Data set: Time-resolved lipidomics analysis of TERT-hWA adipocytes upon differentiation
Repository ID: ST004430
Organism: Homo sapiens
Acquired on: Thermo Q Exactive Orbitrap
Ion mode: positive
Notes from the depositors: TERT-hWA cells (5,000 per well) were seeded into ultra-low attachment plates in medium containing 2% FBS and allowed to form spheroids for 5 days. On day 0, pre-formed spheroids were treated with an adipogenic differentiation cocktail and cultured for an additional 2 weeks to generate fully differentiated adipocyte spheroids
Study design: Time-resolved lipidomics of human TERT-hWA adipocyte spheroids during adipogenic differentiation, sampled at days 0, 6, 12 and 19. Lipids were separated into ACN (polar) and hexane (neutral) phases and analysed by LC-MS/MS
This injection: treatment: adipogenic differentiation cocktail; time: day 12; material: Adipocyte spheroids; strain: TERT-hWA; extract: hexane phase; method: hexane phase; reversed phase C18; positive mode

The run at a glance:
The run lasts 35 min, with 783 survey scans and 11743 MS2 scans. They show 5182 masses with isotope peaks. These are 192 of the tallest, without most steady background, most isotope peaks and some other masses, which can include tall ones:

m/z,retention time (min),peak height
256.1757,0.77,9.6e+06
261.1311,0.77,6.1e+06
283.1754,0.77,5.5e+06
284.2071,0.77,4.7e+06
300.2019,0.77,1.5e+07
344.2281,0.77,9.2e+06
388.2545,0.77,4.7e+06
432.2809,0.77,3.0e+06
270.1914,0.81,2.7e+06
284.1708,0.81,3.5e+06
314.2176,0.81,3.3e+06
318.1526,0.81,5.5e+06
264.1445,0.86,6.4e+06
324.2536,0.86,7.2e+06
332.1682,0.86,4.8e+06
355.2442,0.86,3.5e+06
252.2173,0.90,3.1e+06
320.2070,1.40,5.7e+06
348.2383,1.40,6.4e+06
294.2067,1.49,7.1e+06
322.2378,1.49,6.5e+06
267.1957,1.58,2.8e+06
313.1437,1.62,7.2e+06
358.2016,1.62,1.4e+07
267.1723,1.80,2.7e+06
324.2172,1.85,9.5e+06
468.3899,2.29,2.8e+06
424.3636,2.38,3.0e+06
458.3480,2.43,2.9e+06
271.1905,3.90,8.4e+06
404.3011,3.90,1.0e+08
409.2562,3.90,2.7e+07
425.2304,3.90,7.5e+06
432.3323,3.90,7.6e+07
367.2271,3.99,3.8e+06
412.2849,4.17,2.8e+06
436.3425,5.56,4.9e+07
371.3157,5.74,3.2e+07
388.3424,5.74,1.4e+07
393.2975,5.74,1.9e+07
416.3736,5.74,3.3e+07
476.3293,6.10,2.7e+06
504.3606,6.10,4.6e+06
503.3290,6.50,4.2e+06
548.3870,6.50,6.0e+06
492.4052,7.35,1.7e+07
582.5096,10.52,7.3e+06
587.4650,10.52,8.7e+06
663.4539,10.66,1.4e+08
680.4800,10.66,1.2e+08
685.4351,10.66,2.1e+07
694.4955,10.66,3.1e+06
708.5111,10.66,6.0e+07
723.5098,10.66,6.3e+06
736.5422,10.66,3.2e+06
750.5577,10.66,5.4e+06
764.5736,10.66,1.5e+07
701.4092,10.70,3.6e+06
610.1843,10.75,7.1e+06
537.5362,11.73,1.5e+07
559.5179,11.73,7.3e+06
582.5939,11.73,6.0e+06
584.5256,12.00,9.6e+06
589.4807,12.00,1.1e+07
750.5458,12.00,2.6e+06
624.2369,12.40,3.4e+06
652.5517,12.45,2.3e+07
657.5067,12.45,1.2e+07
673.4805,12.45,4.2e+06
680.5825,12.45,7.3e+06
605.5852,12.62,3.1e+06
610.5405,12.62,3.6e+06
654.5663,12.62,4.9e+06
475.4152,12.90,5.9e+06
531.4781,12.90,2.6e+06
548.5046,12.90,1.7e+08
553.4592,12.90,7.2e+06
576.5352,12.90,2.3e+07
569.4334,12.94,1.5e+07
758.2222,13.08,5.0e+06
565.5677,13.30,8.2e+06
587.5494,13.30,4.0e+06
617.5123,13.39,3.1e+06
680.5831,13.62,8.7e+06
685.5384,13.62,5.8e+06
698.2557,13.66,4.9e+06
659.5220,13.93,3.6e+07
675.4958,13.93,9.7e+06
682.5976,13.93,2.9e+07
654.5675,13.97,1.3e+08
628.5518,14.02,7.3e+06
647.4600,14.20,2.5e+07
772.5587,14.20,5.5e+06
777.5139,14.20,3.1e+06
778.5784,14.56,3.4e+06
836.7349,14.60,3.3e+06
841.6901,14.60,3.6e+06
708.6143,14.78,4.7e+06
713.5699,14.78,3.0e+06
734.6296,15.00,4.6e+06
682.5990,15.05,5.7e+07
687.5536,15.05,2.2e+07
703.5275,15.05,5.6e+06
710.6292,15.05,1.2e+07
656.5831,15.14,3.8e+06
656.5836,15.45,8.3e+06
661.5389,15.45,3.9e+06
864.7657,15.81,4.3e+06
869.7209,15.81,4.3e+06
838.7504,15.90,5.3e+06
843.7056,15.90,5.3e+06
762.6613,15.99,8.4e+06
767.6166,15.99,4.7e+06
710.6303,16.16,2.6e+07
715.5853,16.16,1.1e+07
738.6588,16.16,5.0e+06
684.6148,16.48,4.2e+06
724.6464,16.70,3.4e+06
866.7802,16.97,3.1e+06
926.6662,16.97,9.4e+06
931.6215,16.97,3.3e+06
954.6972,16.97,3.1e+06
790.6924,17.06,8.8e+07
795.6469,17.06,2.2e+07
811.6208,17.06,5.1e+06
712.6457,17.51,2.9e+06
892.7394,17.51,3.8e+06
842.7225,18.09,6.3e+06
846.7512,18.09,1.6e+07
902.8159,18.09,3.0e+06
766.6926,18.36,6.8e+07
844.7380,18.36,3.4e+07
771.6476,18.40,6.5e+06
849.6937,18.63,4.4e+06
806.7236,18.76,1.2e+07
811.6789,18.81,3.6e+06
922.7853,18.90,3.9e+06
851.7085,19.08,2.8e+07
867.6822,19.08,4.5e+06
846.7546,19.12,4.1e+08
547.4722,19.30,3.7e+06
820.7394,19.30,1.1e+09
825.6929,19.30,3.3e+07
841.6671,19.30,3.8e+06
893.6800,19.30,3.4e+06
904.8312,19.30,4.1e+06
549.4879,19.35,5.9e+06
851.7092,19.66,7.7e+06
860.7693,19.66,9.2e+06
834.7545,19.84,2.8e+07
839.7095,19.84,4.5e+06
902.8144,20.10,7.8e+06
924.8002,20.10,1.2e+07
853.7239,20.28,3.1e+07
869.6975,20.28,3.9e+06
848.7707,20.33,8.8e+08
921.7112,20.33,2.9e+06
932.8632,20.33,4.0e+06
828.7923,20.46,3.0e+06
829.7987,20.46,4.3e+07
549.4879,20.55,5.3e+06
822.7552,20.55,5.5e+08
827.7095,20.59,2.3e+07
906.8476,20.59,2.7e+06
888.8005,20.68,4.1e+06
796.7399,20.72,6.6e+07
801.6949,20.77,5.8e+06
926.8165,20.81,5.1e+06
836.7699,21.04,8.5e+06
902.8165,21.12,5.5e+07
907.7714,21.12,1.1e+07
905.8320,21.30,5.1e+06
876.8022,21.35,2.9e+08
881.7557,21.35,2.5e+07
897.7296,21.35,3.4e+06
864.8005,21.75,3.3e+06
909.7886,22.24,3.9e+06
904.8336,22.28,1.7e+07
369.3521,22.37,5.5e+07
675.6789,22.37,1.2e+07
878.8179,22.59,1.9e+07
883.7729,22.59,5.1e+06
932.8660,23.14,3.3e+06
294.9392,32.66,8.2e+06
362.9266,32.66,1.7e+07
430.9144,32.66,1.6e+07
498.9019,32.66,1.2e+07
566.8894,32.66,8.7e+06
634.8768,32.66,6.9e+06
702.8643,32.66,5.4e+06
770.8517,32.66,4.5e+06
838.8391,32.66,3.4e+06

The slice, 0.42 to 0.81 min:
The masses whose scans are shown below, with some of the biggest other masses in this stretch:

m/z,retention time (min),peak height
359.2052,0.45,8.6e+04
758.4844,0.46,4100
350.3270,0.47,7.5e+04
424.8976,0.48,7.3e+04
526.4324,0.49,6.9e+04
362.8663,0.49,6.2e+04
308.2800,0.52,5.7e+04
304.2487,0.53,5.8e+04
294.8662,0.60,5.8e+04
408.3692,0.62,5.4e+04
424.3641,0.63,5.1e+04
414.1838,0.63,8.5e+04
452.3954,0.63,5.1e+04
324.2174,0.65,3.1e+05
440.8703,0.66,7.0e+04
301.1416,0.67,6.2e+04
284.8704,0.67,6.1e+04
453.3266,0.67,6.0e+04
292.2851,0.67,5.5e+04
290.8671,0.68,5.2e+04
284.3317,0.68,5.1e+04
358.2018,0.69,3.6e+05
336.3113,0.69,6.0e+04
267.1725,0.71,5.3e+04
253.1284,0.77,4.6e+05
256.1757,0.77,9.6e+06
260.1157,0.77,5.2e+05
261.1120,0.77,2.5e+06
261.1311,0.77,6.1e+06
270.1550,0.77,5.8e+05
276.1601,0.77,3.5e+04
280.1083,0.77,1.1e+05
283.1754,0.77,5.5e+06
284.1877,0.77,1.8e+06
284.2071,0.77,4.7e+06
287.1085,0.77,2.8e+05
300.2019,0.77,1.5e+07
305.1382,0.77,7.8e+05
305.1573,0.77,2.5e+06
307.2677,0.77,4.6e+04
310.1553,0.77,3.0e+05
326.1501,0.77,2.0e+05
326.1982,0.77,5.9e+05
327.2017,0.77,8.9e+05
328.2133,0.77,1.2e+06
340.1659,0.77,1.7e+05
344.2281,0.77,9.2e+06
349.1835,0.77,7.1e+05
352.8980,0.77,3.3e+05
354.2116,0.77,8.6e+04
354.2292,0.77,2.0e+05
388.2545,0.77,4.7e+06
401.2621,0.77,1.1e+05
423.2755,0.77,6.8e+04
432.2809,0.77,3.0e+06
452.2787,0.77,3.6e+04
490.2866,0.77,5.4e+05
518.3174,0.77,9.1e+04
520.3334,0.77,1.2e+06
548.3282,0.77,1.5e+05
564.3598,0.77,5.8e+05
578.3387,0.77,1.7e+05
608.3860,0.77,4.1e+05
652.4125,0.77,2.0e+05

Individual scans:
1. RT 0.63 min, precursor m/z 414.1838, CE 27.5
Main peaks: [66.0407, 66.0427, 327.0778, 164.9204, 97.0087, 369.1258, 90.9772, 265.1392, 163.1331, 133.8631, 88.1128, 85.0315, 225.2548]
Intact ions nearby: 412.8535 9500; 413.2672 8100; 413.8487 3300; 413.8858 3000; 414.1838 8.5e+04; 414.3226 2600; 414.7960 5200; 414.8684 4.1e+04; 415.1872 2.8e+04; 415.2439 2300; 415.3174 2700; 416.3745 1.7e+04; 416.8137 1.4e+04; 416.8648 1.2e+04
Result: Mass differences fit C2H7N to 369.1258. Fragments with one fitting formula: 163.1331 C8H19O3+, 88.1128 C5H14N+. Formula: undetermined. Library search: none.

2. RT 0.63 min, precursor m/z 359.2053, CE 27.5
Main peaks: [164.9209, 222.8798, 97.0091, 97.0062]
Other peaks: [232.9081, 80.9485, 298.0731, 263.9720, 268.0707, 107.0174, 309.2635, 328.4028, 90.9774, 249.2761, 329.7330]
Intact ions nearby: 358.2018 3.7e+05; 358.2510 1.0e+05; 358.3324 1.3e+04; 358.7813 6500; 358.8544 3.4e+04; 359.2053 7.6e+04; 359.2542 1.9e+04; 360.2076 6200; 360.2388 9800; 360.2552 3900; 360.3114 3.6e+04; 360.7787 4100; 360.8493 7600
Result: Tentative composition C21H28NO4+. What was isolated is the M+1 isotope of that ion.

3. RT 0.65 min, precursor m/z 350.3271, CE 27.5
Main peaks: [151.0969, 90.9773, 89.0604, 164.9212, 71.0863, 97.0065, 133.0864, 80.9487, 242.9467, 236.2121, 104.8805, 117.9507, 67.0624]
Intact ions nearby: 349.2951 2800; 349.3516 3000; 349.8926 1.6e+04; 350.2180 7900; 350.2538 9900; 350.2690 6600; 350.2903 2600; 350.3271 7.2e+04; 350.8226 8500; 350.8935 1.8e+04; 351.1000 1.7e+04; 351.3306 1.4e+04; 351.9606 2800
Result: Ion formula C19H44NO4+; adduct and structure open. A better scan would help confirm this.

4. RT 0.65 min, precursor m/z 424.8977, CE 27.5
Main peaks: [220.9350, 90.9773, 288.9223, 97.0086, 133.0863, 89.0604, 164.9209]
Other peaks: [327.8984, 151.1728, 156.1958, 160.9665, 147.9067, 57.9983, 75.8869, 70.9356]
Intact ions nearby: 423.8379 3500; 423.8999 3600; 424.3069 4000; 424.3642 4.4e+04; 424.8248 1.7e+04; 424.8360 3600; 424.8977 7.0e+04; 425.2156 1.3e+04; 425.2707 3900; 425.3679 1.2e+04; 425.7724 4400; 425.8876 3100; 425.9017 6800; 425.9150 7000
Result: Likely inorganic or metal-containing ion.

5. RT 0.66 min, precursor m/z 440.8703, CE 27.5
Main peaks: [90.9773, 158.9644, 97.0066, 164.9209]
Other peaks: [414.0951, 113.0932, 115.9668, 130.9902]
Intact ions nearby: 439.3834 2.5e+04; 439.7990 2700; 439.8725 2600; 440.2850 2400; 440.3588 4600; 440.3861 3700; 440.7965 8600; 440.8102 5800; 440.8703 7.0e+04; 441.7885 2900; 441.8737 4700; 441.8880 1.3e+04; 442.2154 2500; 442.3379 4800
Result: Likely inorganic or metal-containing ion.

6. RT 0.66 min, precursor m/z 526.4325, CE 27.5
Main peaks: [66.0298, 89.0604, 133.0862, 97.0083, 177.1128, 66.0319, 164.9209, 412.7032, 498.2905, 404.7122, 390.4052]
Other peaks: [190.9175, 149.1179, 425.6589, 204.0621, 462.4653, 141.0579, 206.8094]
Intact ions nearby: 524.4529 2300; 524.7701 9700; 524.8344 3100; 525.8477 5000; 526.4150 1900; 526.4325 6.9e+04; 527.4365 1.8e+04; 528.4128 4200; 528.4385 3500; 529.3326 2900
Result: Ion C27H60NO8+, likely [M+NH4]+ of C27H56O8; structure open.

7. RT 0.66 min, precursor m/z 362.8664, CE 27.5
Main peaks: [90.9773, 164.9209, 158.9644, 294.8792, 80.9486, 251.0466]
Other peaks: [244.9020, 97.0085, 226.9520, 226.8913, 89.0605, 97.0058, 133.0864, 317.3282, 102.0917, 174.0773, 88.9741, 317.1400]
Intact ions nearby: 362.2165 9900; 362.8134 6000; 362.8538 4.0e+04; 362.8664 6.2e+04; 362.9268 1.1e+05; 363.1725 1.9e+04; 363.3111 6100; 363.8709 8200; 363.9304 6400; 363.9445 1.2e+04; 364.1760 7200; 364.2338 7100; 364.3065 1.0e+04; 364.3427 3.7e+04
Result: Likely inorganic or metal-containing ion. The spectrum may be mixed.

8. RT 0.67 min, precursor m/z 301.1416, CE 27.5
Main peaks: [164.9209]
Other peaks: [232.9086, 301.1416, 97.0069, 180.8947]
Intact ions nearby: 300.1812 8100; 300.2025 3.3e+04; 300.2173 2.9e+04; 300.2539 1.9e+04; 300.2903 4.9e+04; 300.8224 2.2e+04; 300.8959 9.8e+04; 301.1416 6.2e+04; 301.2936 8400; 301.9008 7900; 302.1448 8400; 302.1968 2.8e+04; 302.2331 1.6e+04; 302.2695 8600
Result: Ion formula C16H22NaO4+; adduct and structure open. Another ion of the same compound would help confirm this. Much of the strong signal is not assigned to this ion. The spectrum may be mixed.

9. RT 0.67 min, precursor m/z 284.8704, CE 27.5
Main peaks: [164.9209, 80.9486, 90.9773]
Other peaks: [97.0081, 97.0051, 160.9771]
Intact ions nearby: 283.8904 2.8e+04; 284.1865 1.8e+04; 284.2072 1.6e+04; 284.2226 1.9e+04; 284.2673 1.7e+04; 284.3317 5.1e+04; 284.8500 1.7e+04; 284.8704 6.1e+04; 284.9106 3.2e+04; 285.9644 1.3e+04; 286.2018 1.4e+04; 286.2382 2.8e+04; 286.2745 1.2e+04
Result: Likely inorganic or metal-containing ion. The spectrum may be mixed.

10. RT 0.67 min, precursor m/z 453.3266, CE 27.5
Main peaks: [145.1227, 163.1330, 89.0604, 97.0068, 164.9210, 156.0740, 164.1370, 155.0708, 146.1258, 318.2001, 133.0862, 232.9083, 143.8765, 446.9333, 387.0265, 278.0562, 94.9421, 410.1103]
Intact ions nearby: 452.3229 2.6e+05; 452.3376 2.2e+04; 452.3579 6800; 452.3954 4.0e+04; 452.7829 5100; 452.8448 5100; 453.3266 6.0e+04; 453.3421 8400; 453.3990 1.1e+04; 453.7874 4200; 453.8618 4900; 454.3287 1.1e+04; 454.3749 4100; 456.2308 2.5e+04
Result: Ion formula C22H46NO8+; adduct and structure open. What was isolated is the M+1 isotope of that ion.

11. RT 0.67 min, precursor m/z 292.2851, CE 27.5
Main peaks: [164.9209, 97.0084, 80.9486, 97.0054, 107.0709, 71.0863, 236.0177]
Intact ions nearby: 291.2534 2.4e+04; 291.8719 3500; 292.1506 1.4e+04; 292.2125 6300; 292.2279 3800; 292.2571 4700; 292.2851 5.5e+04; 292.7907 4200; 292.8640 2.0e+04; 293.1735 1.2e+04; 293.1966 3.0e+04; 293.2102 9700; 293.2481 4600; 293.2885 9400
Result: Tentative composition C16H38NO3+. Much of the strong signal is not assigned to this ion.

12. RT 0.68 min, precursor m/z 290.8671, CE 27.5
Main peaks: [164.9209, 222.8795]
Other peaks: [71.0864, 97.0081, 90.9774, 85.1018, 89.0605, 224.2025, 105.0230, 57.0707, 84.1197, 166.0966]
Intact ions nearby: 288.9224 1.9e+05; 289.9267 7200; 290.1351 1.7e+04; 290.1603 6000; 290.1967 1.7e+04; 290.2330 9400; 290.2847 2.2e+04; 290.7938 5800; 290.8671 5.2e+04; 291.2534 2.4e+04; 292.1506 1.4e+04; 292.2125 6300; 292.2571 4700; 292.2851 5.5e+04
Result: Likely inorganic or metal-containing ion.

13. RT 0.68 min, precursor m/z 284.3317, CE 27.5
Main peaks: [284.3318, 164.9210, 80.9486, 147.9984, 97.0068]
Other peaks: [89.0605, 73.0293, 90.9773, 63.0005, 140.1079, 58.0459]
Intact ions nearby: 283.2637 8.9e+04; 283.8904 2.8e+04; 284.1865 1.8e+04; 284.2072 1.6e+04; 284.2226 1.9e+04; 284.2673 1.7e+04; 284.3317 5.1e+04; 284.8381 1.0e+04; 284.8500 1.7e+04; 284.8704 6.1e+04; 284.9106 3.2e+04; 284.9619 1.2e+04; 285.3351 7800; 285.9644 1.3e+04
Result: Fragments with one fitting formula: 73.0293 C3H5O2+. Formula: undetermined. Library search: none. The spectrum may be mixed.

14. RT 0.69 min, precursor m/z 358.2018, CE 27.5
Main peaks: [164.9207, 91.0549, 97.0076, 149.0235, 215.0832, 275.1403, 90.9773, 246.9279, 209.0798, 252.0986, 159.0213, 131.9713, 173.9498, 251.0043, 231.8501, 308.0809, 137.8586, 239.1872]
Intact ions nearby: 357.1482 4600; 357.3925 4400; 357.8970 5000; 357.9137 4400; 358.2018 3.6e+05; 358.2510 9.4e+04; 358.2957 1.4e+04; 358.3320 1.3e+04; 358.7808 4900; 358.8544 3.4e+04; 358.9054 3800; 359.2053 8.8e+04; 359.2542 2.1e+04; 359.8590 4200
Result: Tentative composition C21H28NO4+. Much of the strong signal is not assigned to this ion.

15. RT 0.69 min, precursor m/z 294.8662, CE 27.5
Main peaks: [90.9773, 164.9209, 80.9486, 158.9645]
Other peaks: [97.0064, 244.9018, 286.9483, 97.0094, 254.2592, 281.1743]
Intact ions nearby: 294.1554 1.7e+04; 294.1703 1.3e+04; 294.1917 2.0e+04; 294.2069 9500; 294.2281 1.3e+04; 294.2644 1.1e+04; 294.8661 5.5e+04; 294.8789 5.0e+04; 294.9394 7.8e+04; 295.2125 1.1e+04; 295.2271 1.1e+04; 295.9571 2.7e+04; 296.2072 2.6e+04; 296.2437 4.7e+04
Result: Likely inorganic or metal-containing ion. The spectrum may be mixed.

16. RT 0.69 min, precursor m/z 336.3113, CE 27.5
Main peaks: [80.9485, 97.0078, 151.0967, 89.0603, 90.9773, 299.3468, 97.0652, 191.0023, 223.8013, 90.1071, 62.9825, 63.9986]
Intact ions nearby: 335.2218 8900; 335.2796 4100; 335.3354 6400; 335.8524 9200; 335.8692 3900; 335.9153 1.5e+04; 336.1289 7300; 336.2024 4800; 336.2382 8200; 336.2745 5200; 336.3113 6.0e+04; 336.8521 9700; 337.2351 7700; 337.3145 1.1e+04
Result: Ion formula C18H42NO4+; adduct and structure open. A better scan would help confirm this. Much of the strong signal is not assigned to this ion. The spectrum may be mixed.

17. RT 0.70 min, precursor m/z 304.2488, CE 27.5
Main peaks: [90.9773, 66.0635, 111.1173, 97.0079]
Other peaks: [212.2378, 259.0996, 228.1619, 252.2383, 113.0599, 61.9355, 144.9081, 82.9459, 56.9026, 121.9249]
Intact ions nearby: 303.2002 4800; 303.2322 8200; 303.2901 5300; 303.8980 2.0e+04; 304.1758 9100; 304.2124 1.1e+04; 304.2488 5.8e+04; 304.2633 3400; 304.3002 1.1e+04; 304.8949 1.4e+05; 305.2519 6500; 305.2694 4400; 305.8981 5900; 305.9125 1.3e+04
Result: Ion formula C16H34NO4+; adduct and structure open. A better scan would help confirm this. Much of the strong signal is not assigned to this ion. The spectrum may be mixed.

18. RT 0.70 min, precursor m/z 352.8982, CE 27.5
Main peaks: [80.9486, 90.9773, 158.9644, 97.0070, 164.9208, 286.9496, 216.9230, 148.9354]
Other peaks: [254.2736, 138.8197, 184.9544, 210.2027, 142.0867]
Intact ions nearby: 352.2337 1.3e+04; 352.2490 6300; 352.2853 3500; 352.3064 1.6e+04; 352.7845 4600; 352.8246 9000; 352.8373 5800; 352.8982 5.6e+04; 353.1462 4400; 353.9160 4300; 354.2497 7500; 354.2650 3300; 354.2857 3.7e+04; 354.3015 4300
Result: Likely inorganic or metal-containing ion.

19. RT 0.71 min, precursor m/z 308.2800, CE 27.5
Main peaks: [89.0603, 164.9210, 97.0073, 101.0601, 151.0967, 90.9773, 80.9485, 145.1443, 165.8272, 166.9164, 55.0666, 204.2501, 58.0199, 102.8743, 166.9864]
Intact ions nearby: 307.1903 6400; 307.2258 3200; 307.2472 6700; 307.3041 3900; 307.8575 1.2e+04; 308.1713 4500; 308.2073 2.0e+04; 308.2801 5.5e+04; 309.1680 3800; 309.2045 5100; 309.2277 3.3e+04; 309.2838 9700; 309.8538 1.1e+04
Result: Tentative composition C16H38NO4+. Much of the strong signal is not assigned to this ion.

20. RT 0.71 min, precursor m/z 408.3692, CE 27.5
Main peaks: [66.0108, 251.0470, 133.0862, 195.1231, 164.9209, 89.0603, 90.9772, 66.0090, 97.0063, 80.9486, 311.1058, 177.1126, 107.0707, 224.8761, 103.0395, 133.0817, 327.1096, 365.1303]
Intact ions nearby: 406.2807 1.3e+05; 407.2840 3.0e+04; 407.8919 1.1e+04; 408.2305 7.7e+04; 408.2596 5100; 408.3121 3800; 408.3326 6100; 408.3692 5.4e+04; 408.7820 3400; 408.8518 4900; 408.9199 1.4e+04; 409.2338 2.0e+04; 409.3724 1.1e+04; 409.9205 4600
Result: Tentative composition C22H50NO5+. The spectrum may be mixed.

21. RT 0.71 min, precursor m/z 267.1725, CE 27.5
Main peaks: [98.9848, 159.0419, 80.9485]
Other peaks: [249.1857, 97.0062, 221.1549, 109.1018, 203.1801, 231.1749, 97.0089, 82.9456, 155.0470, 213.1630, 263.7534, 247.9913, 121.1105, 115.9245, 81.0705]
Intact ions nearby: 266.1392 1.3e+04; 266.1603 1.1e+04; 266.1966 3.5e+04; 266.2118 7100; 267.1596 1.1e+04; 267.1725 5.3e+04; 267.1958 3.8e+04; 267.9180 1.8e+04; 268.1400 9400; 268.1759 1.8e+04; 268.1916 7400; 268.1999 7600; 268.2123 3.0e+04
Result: Fragments with one fitting formula: 109.1018 C8H13+. Formula: undetermined. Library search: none. The spectrum may be mixed.

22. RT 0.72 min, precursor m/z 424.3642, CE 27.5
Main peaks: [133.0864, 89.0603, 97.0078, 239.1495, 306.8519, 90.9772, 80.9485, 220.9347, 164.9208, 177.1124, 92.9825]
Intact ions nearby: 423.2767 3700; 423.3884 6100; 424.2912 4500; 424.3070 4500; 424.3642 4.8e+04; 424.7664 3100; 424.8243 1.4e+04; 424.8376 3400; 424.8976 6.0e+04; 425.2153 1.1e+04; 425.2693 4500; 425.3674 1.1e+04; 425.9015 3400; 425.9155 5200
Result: Likely Laureth-5, CCCCCCCCCCCCOCCOCCOCCOCCOCCO or a close isomer (C22H46O6, [M+NH4]+).
Annotated peaks:
  239.1495 C10H23O6+

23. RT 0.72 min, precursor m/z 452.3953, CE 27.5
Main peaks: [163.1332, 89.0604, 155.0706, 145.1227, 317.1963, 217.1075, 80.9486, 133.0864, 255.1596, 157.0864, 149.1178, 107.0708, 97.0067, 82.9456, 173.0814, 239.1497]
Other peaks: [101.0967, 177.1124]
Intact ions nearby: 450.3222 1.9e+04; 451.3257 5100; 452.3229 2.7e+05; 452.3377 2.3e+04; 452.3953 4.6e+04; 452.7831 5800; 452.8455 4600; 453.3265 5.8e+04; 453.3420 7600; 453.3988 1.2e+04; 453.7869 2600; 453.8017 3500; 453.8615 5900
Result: Ion C24H54NO6+, likely [M+NH4]+ of C24H50O6; structure open. The spectrum may be mixed.
Structure candidates for C24H50O6 [M+NH4]+, most likely first:
  CCCCCCCCCCCCCCOCCOCCOCCOCCOCCO, p=19%
  CCCCCCCCCCOCCOCCOCCOCCOCCOCCCC, p=9%
  other, p=72%
Annotated peaks:
  101.0967 C6H13O+
  107.0708 C4H11O3+
  145.1227 C8H17O2+
  149.1178 C7H17O3+
  155.0706 C8H11O3+
  157.0864 C8H13O3+
  163.1332 C8H19O3+
  173.0814 C8H13O4+
  239.1497 C10H23O6+

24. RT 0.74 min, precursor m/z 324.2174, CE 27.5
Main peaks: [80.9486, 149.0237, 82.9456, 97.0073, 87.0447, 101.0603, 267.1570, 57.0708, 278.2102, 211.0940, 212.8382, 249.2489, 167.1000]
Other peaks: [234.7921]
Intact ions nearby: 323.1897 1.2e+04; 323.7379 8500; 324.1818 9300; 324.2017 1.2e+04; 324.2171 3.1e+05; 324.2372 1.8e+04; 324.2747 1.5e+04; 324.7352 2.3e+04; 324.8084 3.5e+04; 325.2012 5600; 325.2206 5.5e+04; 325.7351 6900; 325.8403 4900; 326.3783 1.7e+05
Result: Ion formula C18H30NO4+; adduct and structure open.

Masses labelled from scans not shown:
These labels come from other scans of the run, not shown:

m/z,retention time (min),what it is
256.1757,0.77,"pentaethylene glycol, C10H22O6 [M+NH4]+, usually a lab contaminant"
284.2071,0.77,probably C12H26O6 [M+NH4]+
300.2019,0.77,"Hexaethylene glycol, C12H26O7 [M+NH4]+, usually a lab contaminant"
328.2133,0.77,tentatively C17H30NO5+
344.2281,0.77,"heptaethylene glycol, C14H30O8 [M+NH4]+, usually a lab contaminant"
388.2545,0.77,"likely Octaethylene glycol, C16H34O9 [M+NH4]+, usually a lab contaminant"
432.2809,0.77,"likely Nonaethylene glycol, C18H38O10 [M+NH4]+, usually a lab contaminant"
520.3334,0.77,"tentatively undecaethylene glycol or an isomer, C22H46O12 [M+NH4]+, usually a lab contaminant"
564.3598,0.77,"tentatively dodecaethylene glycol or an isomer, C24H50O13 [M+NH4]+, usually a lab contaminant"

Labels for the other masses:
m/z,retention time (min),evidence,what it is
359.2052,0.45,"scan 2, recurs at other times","perhaps an isotope peak of C21H28NO4+ (perhaps background, or a peak's tail)"
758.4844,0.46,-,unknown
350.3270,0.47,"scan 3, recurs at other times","probably C19H44NO4+ (perhaps background, or a peak's tail)"
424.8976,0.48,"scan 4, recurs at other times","probably an inorganic or metal-containing ion (perhaps background, or a peak's tail)"
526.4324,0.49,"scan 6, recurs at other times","probably C27H56O8 [M+NH4]+ (perhaps background, or a peak's tail)"
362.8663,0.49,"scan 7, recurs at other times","probably an inorganic or metal-containing ion (perhaps background, or a peak's tail)"
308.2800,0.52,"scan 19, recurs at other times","tentatively C16H38NO4+ (the spectrum may be mixed) (perhaps background, or a peak's tail)"
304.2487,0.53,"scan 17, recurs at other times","probably C16H34NO4+ (the spectrum may be mixed) (perhaps background, or a peak's tail)"
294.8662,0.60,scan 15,probably an inorganic or metal-containing ion
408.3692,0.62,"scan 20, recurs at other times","tentatively C22H50NO5+ (the spectrum may be mixed) (perhaps background, or a peak's tail)"
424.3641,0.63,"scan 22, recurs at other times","likely Laureth-5 or an isomer, C22H46O6 [M+NH4]+, usually a lab contaminant (perhaps background, or a peak's tail)"
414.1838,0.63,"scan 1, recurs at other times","unknown (perhaps background, or a peak's tail)"
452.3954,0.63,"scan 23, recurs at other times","probably C24H50O6 [M+NH4]+ (the spectrum may be mixed) (perhaps background, or a peak's tail)"
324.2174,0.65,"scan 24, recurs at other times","probably C18H30NO4+ (perhaps background, or a peak's tail)"
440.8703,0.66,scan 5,probably an inorganic or metal-containing ion
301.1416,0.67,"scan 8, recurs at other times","probably C16H22NaO4+ (the spectrum may be mixed) (perhaps background, or a peak's tail)"
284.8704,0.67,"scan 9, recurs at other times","probably an inorganic or metal-containing ion (perhaps background, or a peak's tail)"
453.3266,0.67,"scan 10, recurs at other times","perhaps an isotope peak of C22H46NO8+ (perhaps background, or a peak's tail)"
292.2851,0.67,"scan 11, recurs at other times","tentatively C16H38NO3+ (the spectrum may be mixed) (perhaps background, or a peak's tail)"
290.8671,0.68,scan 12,probably an inorganic or metal-containing ion
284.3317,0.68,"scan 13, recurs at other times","unknown (perhaps background, or a peak's tail)"
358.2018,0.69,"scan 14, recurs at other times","tentatively C21H28NO4+ (the spectrum may be mixed) (perhaps background, or a peak's tail)"
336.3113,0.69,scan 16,probably C18H42NO4+ (the spectrum may be mixed)
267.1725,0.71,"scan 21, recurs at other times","unknown (perhaps background, or a peak's tail)"
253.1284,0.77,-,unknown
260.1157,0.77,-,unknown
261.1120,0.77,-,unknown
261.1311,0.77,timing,"probably [M+Na]+ of the molecule that gives 256.1757 (pentaethylene glycol), usually a lab contaminant"
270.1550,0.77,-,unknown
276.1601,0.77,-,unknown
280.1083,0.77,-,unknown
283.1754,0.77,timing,"probably [M+H]+ of the molecule that gives 300.2019 (Hexaethylene glycol), usually a lab contaminant"
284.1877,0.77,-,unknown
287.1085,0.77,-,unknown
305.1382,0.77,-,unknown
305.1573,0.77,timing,"probably [M+Na]+ of the molecule that gives 300.2019 (Hexaethylene glycol), usually a lab contaminant"
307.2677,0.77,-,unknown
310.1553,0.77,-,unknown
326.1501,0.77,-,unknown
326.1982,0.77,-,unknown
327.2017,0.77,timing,"probably [M+H]+ of the molecule that gives 344.2281 (heptaethylene glycol), usually a lab contaminant"
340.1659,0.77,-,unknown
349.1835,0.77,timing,"probably [M+Na]+ of the molecule that gives 344.2281 (heptaethylene glycol), usually a lab contaminant"
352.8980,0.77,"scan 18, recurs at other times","probably an inorganic or metal-containing ion (perhaps background, or a peak's tail)"
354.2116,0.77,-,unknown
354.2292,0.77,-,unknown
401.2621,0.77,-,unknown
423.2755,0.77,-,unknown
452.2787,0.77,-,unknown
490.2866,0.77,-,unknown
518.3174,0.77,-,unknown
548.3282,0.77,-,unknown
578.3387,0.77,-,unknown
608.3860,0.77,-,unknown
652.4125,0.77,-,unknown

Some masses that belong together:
- At 0.77 min, 3 masses probably come from one molecule, Hexaethylene glycol (C12H26O7), usually a lab contaminant: 300.2019 [M+NH4]+, 283.1754 [M+H]+ and 305.1573 [M+Na]+.
- At 0.77 min, 2 masses probably come from one molecule, pentaethylene glycol (C10H22O6), usually a lab contaminant: 256.1757 [M+NH4]+ and 261.1311 [M+Na]+.
- At 0.77 min, 3 masses probably come from one molecule, heptaethylene glycol (C14H30O8), usually a lab contaminant: 344.2281 [M+NH4]+, 327.2017 [M+H]+ and 349.1835 [M+Na]+.